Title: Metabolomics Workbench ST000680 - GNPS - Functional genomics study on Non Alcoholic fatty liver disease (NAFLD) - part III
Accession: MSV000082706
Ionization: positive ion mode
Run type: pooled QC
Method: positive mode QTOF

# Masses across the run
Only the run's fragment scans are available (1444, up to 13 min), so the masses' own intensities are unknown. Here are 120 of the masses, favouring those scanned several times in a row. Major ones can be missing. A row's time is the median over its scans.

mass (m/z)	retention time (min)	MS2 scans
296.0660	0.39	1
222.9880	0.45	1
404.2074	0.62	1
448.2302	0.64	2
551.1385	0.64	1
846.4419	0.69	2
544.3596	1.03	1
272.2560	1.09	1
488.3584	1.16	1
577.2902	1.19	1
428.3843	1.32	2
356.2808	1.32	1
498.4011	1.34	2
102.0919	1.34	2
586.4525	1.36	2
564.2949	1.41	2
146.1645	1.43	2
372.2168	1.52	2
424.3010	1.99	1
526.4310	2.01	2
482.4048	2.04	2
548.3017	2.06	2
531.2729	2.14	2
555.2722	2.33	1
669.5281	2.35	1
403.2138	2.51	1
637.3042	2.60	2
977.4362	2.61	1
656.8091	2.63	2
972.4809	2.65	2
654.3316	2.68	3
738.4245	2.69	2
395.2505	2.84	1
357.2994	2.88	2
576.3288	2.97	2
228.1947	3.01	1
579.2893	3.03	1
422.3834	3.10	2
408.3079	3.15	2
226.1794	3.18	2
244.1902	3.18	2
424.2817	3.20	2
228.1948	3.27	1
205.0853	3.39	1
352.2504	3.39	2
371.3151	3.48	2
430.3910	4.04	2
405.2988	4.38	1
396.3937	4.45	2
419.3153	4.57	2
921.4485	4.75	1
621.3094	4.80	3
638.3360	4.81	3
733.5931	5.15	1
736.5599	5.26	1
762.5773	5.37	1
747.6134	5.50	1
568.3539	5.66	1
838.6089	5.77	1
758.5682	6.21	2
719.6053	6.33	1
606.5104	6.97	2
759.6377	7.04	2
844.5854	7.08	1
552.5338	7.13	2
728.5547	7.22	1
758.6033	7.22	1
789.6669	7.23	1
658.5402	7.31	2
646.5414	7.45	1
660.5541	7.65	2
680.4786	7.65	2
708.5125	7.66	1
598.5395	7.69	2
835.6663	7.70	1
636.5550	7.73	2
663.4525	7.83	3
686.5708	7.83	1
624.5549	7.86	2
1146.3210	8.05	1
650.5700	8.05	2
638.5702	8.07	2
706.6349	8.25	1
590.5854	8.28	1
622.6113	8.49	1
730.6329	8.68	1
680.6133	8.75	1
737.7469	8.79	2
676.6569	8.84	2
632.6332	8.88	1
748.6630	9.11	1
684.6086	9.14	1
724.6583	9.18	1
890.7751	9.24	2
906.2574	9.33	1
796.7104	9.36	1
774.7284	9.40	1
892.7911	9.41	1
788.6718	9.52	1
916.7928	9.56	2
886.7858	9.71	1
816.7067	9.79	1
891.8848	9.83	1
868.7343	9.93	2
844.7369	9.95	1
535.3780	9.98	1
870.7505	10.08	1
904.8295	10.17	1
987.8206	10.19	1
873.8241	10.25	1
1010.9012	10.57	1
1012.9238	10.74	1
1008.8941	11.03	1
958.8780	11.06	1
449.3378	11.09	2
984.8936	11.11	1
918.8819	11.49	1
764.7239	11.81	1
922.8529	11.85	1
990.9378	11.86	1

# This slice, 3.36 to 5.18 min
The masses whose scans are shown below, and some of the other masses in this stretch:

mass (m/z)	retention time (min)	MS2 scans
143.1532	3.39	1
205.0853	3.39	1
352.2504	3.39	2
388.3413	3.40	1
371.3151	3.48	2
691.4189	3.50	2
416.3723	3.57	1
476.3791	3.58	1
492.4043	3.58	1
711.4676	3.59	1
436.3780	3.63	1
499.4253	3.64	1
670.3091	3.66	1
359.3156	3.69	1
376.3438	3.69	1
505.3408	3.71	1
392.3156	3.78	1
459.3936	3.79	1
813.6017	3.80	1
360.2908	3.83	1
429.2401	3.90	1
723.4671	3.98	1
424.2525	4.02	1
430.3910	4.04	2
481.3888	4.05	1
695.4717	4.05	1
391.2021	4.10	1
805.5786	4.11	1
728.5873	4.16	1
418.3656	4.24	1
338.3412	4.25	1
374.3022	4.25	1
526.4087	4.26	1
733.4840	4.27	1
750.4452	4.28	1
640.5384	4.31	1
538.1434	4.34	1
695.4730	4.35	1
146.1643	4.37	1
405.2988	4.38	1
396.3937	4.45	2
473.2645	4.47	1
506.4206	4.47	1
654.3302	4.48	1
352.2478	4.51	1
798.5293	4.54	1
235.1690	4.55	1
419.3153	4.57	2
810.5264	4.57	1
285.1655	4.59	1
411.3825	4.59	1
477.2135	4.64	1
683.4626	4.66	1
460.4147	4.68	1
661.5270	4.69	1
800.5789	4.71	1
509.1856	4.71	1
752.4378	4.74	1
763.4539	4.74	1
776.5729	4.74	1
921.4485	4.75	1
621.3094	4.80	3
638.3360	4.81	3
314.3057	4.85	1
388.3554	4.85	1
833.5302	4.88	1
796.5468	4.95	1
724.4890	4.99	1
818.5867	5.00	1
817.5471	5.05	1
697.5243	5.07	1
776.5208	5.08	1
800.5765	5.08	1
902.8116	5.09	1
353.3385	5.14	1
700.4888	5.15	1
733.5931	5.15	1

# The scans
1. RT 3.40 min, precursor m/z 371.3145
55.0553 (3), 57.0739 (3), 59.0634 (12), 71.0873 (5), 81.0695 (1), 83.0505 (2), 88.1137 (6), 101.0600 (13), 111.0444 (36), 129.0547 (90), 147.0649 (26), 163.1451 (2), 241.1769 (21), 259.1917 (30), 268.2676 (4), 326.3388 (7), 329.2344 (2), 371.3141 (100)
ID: Putatively Di(2-ethylhexyl) adipate (C22H42O4, [M+H]+): CCCCC(CC)COC(=O)CCCCC(=O)OCC(CC)CCCC.
Peak formulas, by exact mass: 55.0553 = C4H7+ | 101.0600 = C5H9O2+ | 111.0444 = C6H7O2+ | 129.0547 = C6H9O3+ | 147.0649 = C6H11O4+ | 259.1917 = C14H27O4+ (*OC(=O)CCCCC(=O)OCC(CC)CCCC) | 371.3141 = C22H43O4+ precursor

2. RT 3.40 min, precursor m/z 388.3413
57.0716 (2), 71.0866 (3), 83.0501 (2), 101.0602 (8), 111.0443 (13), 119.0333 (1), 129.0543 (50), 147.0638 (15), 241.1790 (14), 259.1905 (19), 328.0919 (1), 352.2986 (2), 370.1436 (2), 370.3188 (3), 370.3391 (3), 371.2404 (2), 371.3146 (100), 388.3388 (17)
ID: Appears at about the same time as scan 1, and together they fit one molecule, C22H42O4, as [M+H]+ there and [M+NH4]+ here. The ion is then C22H46NO4+.
Peak formulas, by exact mass: 101.0602 = C5H9O2+ | 111.0443 = C6H7O2+ | 129.0543 = C6H9O3+ | 259.1905 = C14H27O4+ | 371.3146 = C22H43O4+ loss of NH3 | 388.3388 = C22H46NO4+ precursor

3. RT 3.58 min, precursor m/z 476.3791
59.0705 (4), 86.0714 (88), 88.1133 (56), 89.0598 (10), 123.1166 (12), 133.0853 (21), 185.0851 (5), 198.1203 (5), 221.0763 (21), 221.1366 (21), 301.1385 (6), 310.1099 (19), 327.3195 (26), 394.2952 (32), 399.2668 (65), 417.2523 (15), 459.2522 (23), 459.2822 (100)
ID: Fragments with one fitting formula: 123.1166 C9H15+, 89.0598 C4H9O2+, 88.1133 C5H14N+.

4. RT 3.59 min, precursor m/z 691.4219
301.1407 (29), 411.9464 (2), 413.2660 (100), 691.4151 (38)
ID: Best ion formula, uncertain: C40H60NaO8+. A better scan would help confirm this. (p = 0.85).
Peak formulas, by exact mass: 301.1407 = C16H22NaO4+ | 691.4151 = C40H60NaO8+ precursor

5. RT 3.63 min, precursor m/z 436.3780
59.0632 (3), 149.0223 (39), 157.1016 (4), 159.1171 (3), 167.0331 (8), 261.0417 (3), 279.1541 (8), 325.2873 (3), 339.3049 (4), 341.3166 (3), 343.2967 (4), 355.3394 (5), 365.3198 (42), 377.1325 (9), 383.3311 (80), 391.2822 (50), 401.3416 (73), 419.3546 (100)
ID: C27H46O3, [M+NH4]+: cholestan-6-oxo-3,5-diol (LMST01010126) or an isomer (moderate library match). CC(C)CCCC(C)C1CCC2C3CC(=O)C4(O)CC(O)CCC4(C)C3CCC12C.
Peak formulas, by exact mass: 157.1016 = C12H13+ | 325.2873 = C24H37+ | 365.3198 = C27H41+ | 383.3311 = C27H43O+ loss of 2 H2O + NH3 | 401.3416 = C27H45O2+ loss of H2O + NH3 | 419.3546 = C27H47O3+ loss of NH3

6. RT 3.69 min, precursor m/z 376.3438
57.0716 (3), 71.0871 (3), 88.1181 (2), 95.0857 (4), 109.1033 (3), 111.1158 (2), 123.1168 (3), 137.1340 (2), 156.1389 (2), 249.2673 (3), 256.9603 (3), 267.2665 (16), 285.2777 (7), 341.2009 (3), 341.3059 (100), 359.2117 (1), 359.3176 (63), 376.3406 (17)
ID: Likely formula C21H42O4 ([M+NH4]+, ion C21H46NO4+). (p = 0.99).
Peak formulas, by exact mass: 95.0857 = C7H11+ | 267.2665 = C18H35O+ | 285.2777 = C18H37O2+ loss of C3H9NO2 | 341.3059 = C21H41O3+ loss of H2O + NH3 | 359.3176 = C21H43O4+ loss of NH3 | 376.3406 = C21H46NO4+ precursor

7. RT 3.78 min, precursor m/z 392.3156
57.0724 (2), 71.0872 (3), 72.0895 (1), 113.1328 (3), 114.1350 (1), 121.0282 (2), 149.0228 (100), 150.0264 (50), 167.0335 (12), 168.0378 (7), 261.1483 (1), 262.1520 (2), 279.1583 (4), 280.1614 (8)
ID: Best ion formula, uncertain: C24H42NO3+. The call may need more than this one scan. (p = 0.77).
Peak formulas, by exact mass: 149.0228 = C8H5O3+

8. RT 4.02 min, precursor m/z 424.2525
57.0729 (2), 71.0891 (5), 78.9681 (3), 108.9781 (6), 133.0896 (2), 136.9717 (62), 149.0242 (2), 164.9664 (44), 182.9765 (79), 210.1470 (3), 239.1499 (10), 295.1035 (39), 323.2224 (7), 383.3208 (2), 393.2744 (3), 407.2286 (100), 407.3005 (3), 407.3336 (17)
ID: Likely formula C20H38O4S2 ([M+NH4]+, ion C20H42NO4S2+). (p = 0.95).
Chance of each structure for C20H38O4S2 [M+NH4]+: CCCCC(CC)COC(=O)CSSCC(=O)OCC(CC)CCCC 29% | CC(C)CCCCCOC(=O)CSSCC(=O)OCCCCCC(C)C 14% | octyl 2-[(2-octoxy-2-oxoethyl)disulfanyl]acetate, CCCCCCCCOC(=O)CSSCC(=O)OCCCCCCCC 7% | CCCCC(C)CCOC(=O)CSSCC(=O)OCCC(C)CCCC 4% | CC(C)CCC(C)COC(=O)CSSCC(=O)OCC(C)CCC(C)C 3% | not listed 43%
Peak formulas, by exact mass: 108.9781 = C2H5OS2+ | 136.9717 = C3H5O2S2+ | 164.9664 = C4H5O3S2+ | 295.1035 = C12H23O4S2+ | 407.2286 = C20H39O4S2+ loss of NH3

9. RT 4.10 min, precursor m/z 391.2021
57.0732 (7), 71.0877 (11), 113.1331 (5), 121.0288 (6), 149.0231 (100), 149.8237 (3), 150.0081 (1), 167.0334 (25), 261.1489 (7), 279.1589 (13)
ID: Fragments with one fitting formula: 113.1331 C8H17+. Ranked ion formulas (unconfirmed): C22H32O4P+ 0.22.

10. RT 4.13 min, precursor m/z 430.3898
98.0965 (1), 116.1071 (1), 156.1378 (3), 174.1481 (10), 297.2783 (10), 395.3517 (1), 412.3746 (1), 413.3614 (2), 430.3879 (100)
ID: Likely formula C25H51NO4 ([M+H]+, ion C25H52NO4+). (p = 0.98).
Chance of each structure for C25H51NO4 [M+H]+: CCCCCCCCCCCCCCCC(=O)OC(C)CN(CC(C)O)CC(C)O (in silico) 17% | not listed 83%
Peak formulas, by exact mass: 98.0965 = C6H12N+ | 116.1071 = C6H14NO+ | 156.1378 = C9H18NO+ | 174.1481 = C9H20NO2+ | 297.2783 = C19H37O2+ | 395.3517 = C25H47O3+ loss of H2O + NH3 | 413.3614 = C25H49O4+ loss of NH3 | 430.3879 = C25H52NO4+ precursor

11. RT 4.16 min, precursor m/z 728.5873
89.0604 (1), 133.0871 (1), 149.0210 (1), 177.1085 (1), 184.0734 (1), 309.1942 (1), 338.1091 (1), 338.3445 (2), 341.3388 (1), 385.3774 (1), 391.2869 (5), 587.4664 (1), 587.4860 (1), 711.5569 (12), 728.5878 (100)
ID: Likely formula C38H78O11 ([M+NH4]+, ion C38H82NO11+). (p = 0.77).
Chance of each structure for C38H78O11 [M+NH4]+: CCCCCCCCCCCCCCCCCCOCCOCCOCCOCCOCCOCCOCCOCCOCCOCCO 46% | CCCCCCCCCCCCCCCCOCC(C)OCC(C)OCCOCCOCCOCCOCCOCCOCCOCCO (in silico) 3% | not listed 51%
Peak formulas, by exact mass: 341.3388 = C22H45O2+ | 711.5569 = C38H79O11+ loss of NH3 | 728.5878 = C38H82NO11+ precursor

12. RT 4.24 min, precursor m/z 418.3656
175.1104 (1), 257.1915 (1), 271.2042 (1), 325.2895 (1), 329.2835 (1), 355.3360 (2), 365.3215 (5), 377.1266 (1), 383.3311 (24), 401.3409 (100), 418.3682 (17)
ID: Ion formula C27H48NO2+; adduct and structure open. (p = 1.00). Likely class: Steroids and steroid derivatives.
Peak formulas, by exact mass: 365.3215 = C27H41+ loss of 2 H2O + NH3 | 383.3311 = C27H43O+ loss of H2O + NH3 | 401.3409 = C27H45O2+ loss of NH3 | 418.3682 = C27H48NO2+ precursor

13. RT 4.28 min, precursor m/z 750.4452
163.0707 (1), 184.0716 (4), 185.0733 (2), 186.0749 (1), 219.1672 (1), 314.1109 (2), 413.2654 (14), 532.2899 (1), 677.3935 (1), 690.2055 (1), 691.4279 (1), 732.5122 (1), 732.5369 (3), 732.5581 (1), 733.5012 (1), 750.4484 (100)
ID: Tentatively CC(C)(C)c1cc(Cn2c(=O)n(Cc3cc(C(C)(C)C)c(O)c(C(C)(C)C)c3)c(=O)n(Cc3cc(C(C)(C)C)c(O)c(C(C)(C)C)c3)c2=O)ccc1O (C44H61N3O6, [M+Na]+). This ion alone may not settle the call. (p = 0.53).
Peak formulas, by exact mass: 163.0707 = C5H11N2O4+ | 184.0716 = C7H10N3O3+ | 314.1109 = C14H17N3NaO4+ | 691.4279 = C42H58N3NaO4+• | 750.4484 = C44H61N3NaO6+ precursor

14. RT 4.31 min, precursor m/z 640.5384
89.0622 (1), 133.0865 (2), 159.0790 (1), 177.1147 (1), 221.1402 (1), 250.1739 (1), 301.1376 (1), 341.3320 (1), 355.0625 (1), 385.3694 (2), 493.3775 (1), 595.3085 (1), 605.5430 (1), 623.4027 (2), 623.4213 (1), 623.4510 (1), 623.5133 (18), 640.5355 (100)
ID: Precursor loses NH3 to 623.5133. Fragments with one fitting formula: 133.0865 C6H13O3+.

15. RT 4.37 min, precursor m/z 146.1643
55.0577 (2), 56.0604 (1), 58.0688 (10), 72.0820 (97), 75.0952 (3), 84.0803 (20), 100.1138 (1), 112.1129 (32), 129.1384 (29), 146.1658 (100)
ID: Best ion formula, uncertain: C7H20N3+. A better scan would help confirm this.

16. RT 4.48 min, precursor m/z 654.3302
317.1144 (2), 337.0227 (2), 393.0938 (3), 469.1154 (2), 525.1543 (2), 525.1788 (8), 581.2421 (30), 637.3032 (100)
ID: Tentatively CC(C)(C)c1ccc(OP2(=O)OCC3(CO2)COP(=O)(Oc2ccc(C(C)(C)C)cc2C(C)(C)C)OC3)c(C(C)(C)C)c1 (C33H50O8P2, [M+NH4]+). (p = 0.63).
Chance of each structure for C33H50O8P2 [M+NH4]+: CC(C)(C)c1ccc(OP2(=O)OCC3(CO2)COP(=O)(Oc2ccc(C(C)(C)C)cc2C(C)(C)C)OC3)c(C(C)(C)C)c1 63% | not listed 37%
Peak formulas, by exact mass: 525.1788 = C25H35O8P2+ | 581.2421 = C29H43O8P2+ loss of C4H11N | 637.3032 = C33H51O8P2+ loss of NH3

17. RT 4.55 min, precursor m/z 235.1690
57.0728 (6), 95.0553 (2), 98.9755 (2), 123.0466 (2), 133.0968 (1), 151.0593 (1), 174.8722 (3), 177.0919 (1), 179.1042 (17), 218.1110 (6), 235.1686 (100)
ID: Best ion formula, uncertain: C15H23O2+. A better scan would help confirm this.

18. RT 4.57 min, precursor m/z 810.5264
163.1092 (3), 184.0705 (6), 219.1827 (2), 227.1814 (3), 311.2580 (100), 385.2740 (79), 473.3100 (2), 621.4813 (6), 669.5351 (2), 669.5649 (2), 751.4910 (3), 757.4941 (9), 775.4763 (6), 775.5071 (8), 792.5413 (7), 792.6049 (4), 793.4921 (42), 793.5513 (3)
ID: Likely formula C44H73O10P ([M+NH4]+, ion C44H77NO10P+). (p = 0.95). Likely class: Glycerophospholipids.
Peak formulas, by exact mass: 311.2580 = C19H35O3+

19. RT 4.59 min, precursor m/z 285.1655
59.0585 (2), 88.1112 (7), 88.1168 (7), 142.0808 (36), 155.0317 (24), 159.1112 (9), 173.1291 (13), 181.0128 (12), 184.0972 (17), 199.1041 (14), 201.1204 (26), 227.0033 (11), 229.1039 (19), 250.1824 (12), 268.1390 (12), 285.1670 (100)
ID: Precursor loses NH3 to 268.1390, C4H8 to 229.1039. Fragments with one fitting formula: 88.1112 C5H14N+.

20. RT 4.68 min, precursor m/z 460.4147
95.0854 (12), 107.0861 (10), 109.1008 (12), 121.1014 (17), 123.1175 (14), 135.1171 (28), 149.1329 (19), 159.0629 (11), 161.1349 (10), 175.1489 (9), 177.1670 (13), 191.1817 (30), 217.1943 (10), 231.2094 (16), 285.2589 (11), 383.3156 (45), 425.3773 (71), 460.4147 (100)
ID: Likely formula C30H50O2 ([M+NH4]+, ion C30H54NO2+). (p = 0.95).
Chance of each structure for C30H50O2 [M+NH4]+: diepoxysqualene, CC(=CCCC=C(C)CCC=C(C)CCC1OC1(C)C)CCC=C(C)CCC1OC1(C)C 15% | alpha-Onocerin, C=C1CCC2C(C)(C)C(O)CCC2(C)C1CCC1C(=C)CCC2C(C)(C)C(O)CCC12C 6% | Lup-20(29)-ene-2alpha,3beta-diol, C=C(C)C1CCC2(C)CCC3(C)C(CCC4C5(C)CC(O)C(O)C(C)(C)C5CCC43C)C12 4% | 29-Hydroxyfriedelan-3-one, CC1C(=O)CCC2C1(C)CCC1C2(C)CCC2(C)C3CC(C)(CO)CCC3(C)CCC12C 3% | not listed 72%
Peak formulas, by exact mass: 95.0854 = C7H11+ | 107.0861 = C8H11+ | 109.1008 = C8H13+ | 121.1014 = C9H13+ | 123.1175 = C9H15+ | 135.1171 = C10H15+ | 149.1329 = C11H17+ | 175.1489 = C13H19+ | 217.1943 = C16H25+ | 231.2094 = C17H27+ | 285.2589 = C21H33+ | 425.3773 = C30H49O+ loss of H2O + NH3 | 460.4147 = C30H54NO2+ precursor

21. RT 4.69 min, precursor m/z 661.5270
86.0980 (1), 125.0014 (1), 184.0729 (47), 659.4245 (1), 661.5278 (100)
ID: Likely formula C36H73N2O6P ([M+H]+, ion C36H74N2O6P+). (p = 0.99).
Peak formulas, by exact mass: 184.0729 = C5H15NO4P+ | 661.5278 = C36H74N2O6P+ precursor

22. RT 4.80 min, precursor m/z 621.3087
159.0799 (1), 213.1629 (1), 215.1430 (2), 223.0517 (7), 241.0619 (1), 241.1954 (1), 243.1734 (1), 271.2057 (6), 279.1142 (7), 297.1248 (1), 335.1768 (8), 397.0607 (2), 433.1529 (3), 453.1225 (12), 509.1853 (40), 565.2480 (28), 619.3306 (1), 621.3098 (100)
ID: Likely formula C33H50O7P2 ([M+H]+, ion C33H51O7P2+). (p = 0.94). Likely class: Benzene and substituted derivatives.
Peak formulas, by exact mass: 215.1430 = C15H19O+ | 223.0517 = C11H12O3P+ | 271.2057 = C19H27O+ | 279.1142 = C15H20O3P+ | 397.0607 = C17H19O7P2+ | 433.1529 = C19H31O7P2+ | 453.1225 = C21H27O7P2+ | 509.1853 = C25H35O7P2+ | 565.2480 = C29H43O7P2+ loss of C4H8 | 621.3098 = C33H51O7P2+ precursor

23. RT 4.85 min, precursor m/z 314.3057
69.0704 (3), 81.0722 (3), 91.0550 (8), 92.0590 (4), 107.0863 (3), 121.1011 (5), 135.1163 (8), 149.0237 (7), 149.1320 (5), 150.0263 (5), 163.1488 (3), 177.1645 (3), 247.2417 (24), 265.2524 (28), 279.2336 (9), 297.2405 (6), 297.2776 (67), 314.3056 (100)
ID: Ion formula C19H40NO2+; adduct and structure open. (p = 1.00).
Peak formulas, by exact mass: 69.0704 = C5H9+ | 91.0550 = C7H7+ | 107.0863 = C8H11+ | 121.1011 = C9H13+ | 135.1163 = C10H15+ | 149.1320 = C11H17+ | 163.1488 = C12H19+ | 247.2417 = C18H31+ | 265.2524 = C18H33O+ | 297.2776 = C19H37O2+ loss of NH3 | 314.3056 = C19H40NO2+ precursor

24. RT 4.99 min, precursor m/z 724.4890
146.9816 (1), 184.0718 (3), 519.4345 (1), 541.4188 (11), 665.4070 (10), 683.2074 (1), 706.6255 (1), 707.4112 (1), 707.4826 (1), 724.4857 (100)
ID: [M+Na]+ of PC 30:2, C38H72NO8P. (p = 0.95).
Peak formulas, by exact mass: 146.9816 = C2H5NaO4P+ | 724.4857 = C38H72NNaO8P+ precursor

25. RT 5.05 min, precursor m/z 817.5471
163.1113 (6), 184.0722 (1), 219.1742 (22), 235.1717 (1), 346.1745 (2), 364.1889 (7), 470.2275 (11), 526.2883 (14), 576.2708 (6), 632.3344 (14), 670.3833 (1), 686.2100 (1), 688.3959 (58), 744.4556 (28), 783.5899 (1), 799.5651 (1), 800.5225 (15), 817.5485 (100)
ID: Best ion formula, uncertain: C46H78N2O8P+. This ion alone may not settle the call. (p = 0.68).
Peak formulas, by exact mass: 163.1113 = C11H15O+ | 219.1742 = C15H23O+ | 470.2275 = C23H37NO7P+ | 576.2708 = C30H43NO8P+ | 632.3344 = C34H51NO8P+ | 688.3959 = C38H59NO8P+ | 744.4556 = C42H67NO8P+ loss of C4H11N | 800.5225 = C46H75NO8P+ loss of NH3 | 817.5485 = C46H78N2O8P+ precursor

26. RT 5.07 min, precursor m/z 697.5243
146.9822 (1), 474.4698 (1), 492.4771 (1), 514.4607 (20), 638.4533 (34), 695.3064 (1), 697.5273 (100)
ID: [M+Na]+ of SM 32:1;O2, C37H75N2O6P. (p = 0.96).
Peak formulas, by exact mass: 638.4533 = C34H66NNaO6P+ loss of C3H9N | 697.5273 = C37H75N2NaO6P+ precursor

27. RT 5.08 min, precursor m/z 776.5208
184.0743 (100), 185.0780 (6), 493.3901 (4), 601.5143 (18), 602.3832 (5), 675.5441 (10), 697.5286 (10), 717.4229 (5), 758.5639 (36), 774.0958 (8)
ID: Fragments are those of a phosphatidylcholine. Mass fits PC 36:7, C44H74NO8P, as [M+H]+.
Peak formulas, by exact mass: 602.3832 = C31H57NO8P+

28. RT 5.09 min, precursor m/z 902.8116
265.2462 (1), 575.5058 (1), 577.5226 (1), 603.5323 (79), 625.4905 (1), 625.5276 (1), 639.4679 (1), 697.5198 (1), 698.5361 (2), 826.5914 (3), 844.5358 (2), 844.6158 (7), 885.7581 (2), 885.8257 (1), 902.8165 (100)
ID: Level 3: TG 54:3 | C57H104O6 | [M+NH4]+. Only the total of carbons and double bonds is known.
Peak formulas, by exact mass: 603.5323 = C39H71O4+ | 902.8165 = C57H108NO6+ precursor

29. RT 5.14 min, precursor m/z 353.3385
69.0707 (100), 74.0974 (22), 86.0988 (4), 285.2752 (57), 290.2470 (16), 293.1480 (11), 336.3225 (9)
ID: Precursor loses C5H8 to 285.2752. Fragments with one fitting formula: 74.0974 C4H12N+, 69.0707 C5H9+.

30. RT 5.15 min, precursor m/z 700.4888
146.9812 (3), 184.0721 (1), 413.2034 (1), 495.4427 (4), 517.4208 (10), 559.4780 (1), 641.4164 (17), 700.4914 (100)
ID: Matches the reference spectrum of PC 28:0: C36H72NO8P, ion [M+Na]+. Sum composition; the individual chains are not resolved.
Peak formulas, by exact mass: 146.9812 = C2H5NaO4P+ | 413.2034 = C19H35NaO6P+ | 495.4427 = C31H59O4+ | 517.4208 = C31H58NaO4+ | 641.4164 = C33H63NaO8P+ loss of C3H9N | 700.4914 = C36H72NNaO8P+ precursor

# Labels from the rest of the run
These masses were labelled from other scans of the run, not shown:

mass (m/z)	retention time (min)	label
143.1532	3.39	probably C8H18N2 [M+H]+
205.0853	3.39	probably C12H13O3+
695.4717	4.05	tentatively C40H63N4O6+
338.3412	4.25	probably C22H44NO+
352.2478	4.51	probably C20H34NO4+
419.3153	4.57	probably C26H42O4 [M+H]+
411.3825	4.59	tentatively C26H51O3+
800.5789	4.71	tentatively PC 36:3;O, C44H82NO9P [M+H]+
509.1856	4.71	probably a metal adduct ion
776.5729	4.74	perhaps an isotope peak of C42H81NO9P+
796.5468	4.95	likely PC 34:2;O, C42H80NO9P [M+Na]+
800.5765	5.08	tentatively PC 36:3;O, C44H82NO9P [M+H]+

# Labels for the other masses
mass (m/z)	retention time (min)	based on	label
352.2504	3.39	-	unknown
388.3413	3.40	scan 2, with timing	probably [M+NH4]+ of the molecule that gives 371.3151 (putatively Di(2-ethylhexyl) adipate), usually a lab contaminant
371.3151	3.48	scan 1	putatively Di(2-ethylhexyl) adipate, C22H42O4 [M+H]+, usually a lab contaminant
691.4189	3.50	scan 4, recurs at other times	tentatively C40H60NaO8+ (perhaps background, or a peak's tail)
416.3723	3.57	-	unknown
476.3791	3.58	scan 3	unknown
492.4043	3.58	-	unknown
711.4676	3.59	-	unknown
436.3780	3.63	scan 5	tentatively cholestan-6-oxo-3,5-diol (LMST01010126) or an isomer, C27H46O3 [M+NH4]+
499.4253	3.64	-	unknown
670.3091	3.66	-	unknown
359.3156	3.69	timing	probably [M+H]+ of the molecule that gives 376.3438 (C21H42O4)
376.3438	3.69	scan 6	probably C21H42O4 [M+NH4]+
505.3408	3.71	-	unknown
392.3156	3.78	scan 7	tentatively C24H42NO3+
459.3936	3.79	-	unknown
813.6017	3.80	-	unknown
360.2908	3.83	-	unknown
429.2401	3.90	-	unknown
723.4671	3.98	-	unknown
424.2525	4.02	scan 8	probably C20H38O4S2 [M+NH4]+
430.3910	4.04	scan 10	probably C25H51NO4 [M+H]+
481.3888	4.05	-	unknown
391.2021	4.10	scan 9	unknown
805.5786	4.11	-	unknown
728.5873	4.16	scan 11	probably C38H78O11 [M+NH4]+
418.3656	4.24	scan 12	C27H48NO2+
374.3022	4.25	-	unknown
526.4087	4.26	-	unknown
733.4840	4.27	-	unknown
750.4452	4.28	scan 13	tentatively CC(C)(C)c1cc(Cn2c(=O)n(Cc3cc(C(C)(C)C)c(O)c(C(C)(C)C)c3)c(=O)n(Cc3cc(C(C)(C)C)c(O)c(C(C)(C)C)c3)c2=O)ccc1O, C44H61N3O6 [M+Na]+, usually a lab contaminant
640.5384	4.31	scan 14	unknown
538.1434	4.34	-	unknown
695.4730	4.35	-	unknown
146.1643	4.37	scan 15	tentatively C7H20N3+
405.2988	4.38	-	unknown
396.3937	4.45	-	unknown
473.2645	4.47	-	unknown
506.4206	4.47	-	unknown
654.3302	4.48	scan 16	tentatively CC(C)(C)c1ccc(OP2(=O)OCC3(CO2)COP(=O)(Oc2ccc(C(C)(C)C)cc2C(C)(C)C)OC3)c(C(C)(C)C)c1, C33H50O8P2 [M+NH4]+, usually a lab contaminant
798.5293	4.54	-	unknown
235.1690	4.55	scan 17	tentatively C15H23O2+
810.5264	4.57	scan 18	probably C44H73O10P [M+NH4]+
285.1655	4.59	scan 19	unknown
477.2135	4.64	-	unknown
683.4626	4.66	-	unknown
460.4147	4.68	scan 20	probably C30H50O2 [M+NH4]+
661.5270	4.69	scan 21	probably C36H73N2O6P [M+H]+
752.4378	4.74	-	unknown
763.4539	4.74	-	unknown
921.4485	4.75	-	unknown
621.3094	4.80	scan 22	probably C33H50O7P2 [M+H]+
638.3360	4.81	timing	probably [M+NH4]+ of the molecule that gives 621.3094 (C33H50O7P2)
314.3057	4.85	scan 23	C19H40NO2+
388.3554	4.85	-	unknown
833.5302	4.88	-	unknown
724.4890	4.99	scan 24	PC 30:2, C38H72NO8P [M+Na]+
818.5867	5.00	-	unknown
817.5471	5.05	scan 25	tentatively C46H78N2O8P+
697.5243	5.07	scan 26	SM 32:1;O2, C37H75N2O6P [M+Na]+
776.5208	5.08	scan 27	PC 36:7, C44H74NO8P [M+H]+
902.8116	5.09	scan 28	TG 54:3, C57H104O6 [M+NH4]+
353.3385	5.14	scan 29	unknown
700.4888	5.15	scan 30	putatively PC 28:0, C36H72NO8P [M+Na]+
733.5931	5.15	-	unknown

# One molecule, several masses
- At 3.48 min, 2 masses probably come from one molecule, putatively Di(2-ethylhexyl) adipate (C22H42O4), usually a lab contaminant: 371.3151 [M+H]+ and 388.3413 [M+NH4]+.
- At 3.69 min, 2 masses probably come from one molecule, C21H42O4: 376.3438 [M+NH4]+ and 359.3156 [M+H]+.
- At 4.80 min, 2 masses probably come from one molecule, C33H50O7P2: 621.3094 [M+H]+ and 638.3360 [M+NH4]+.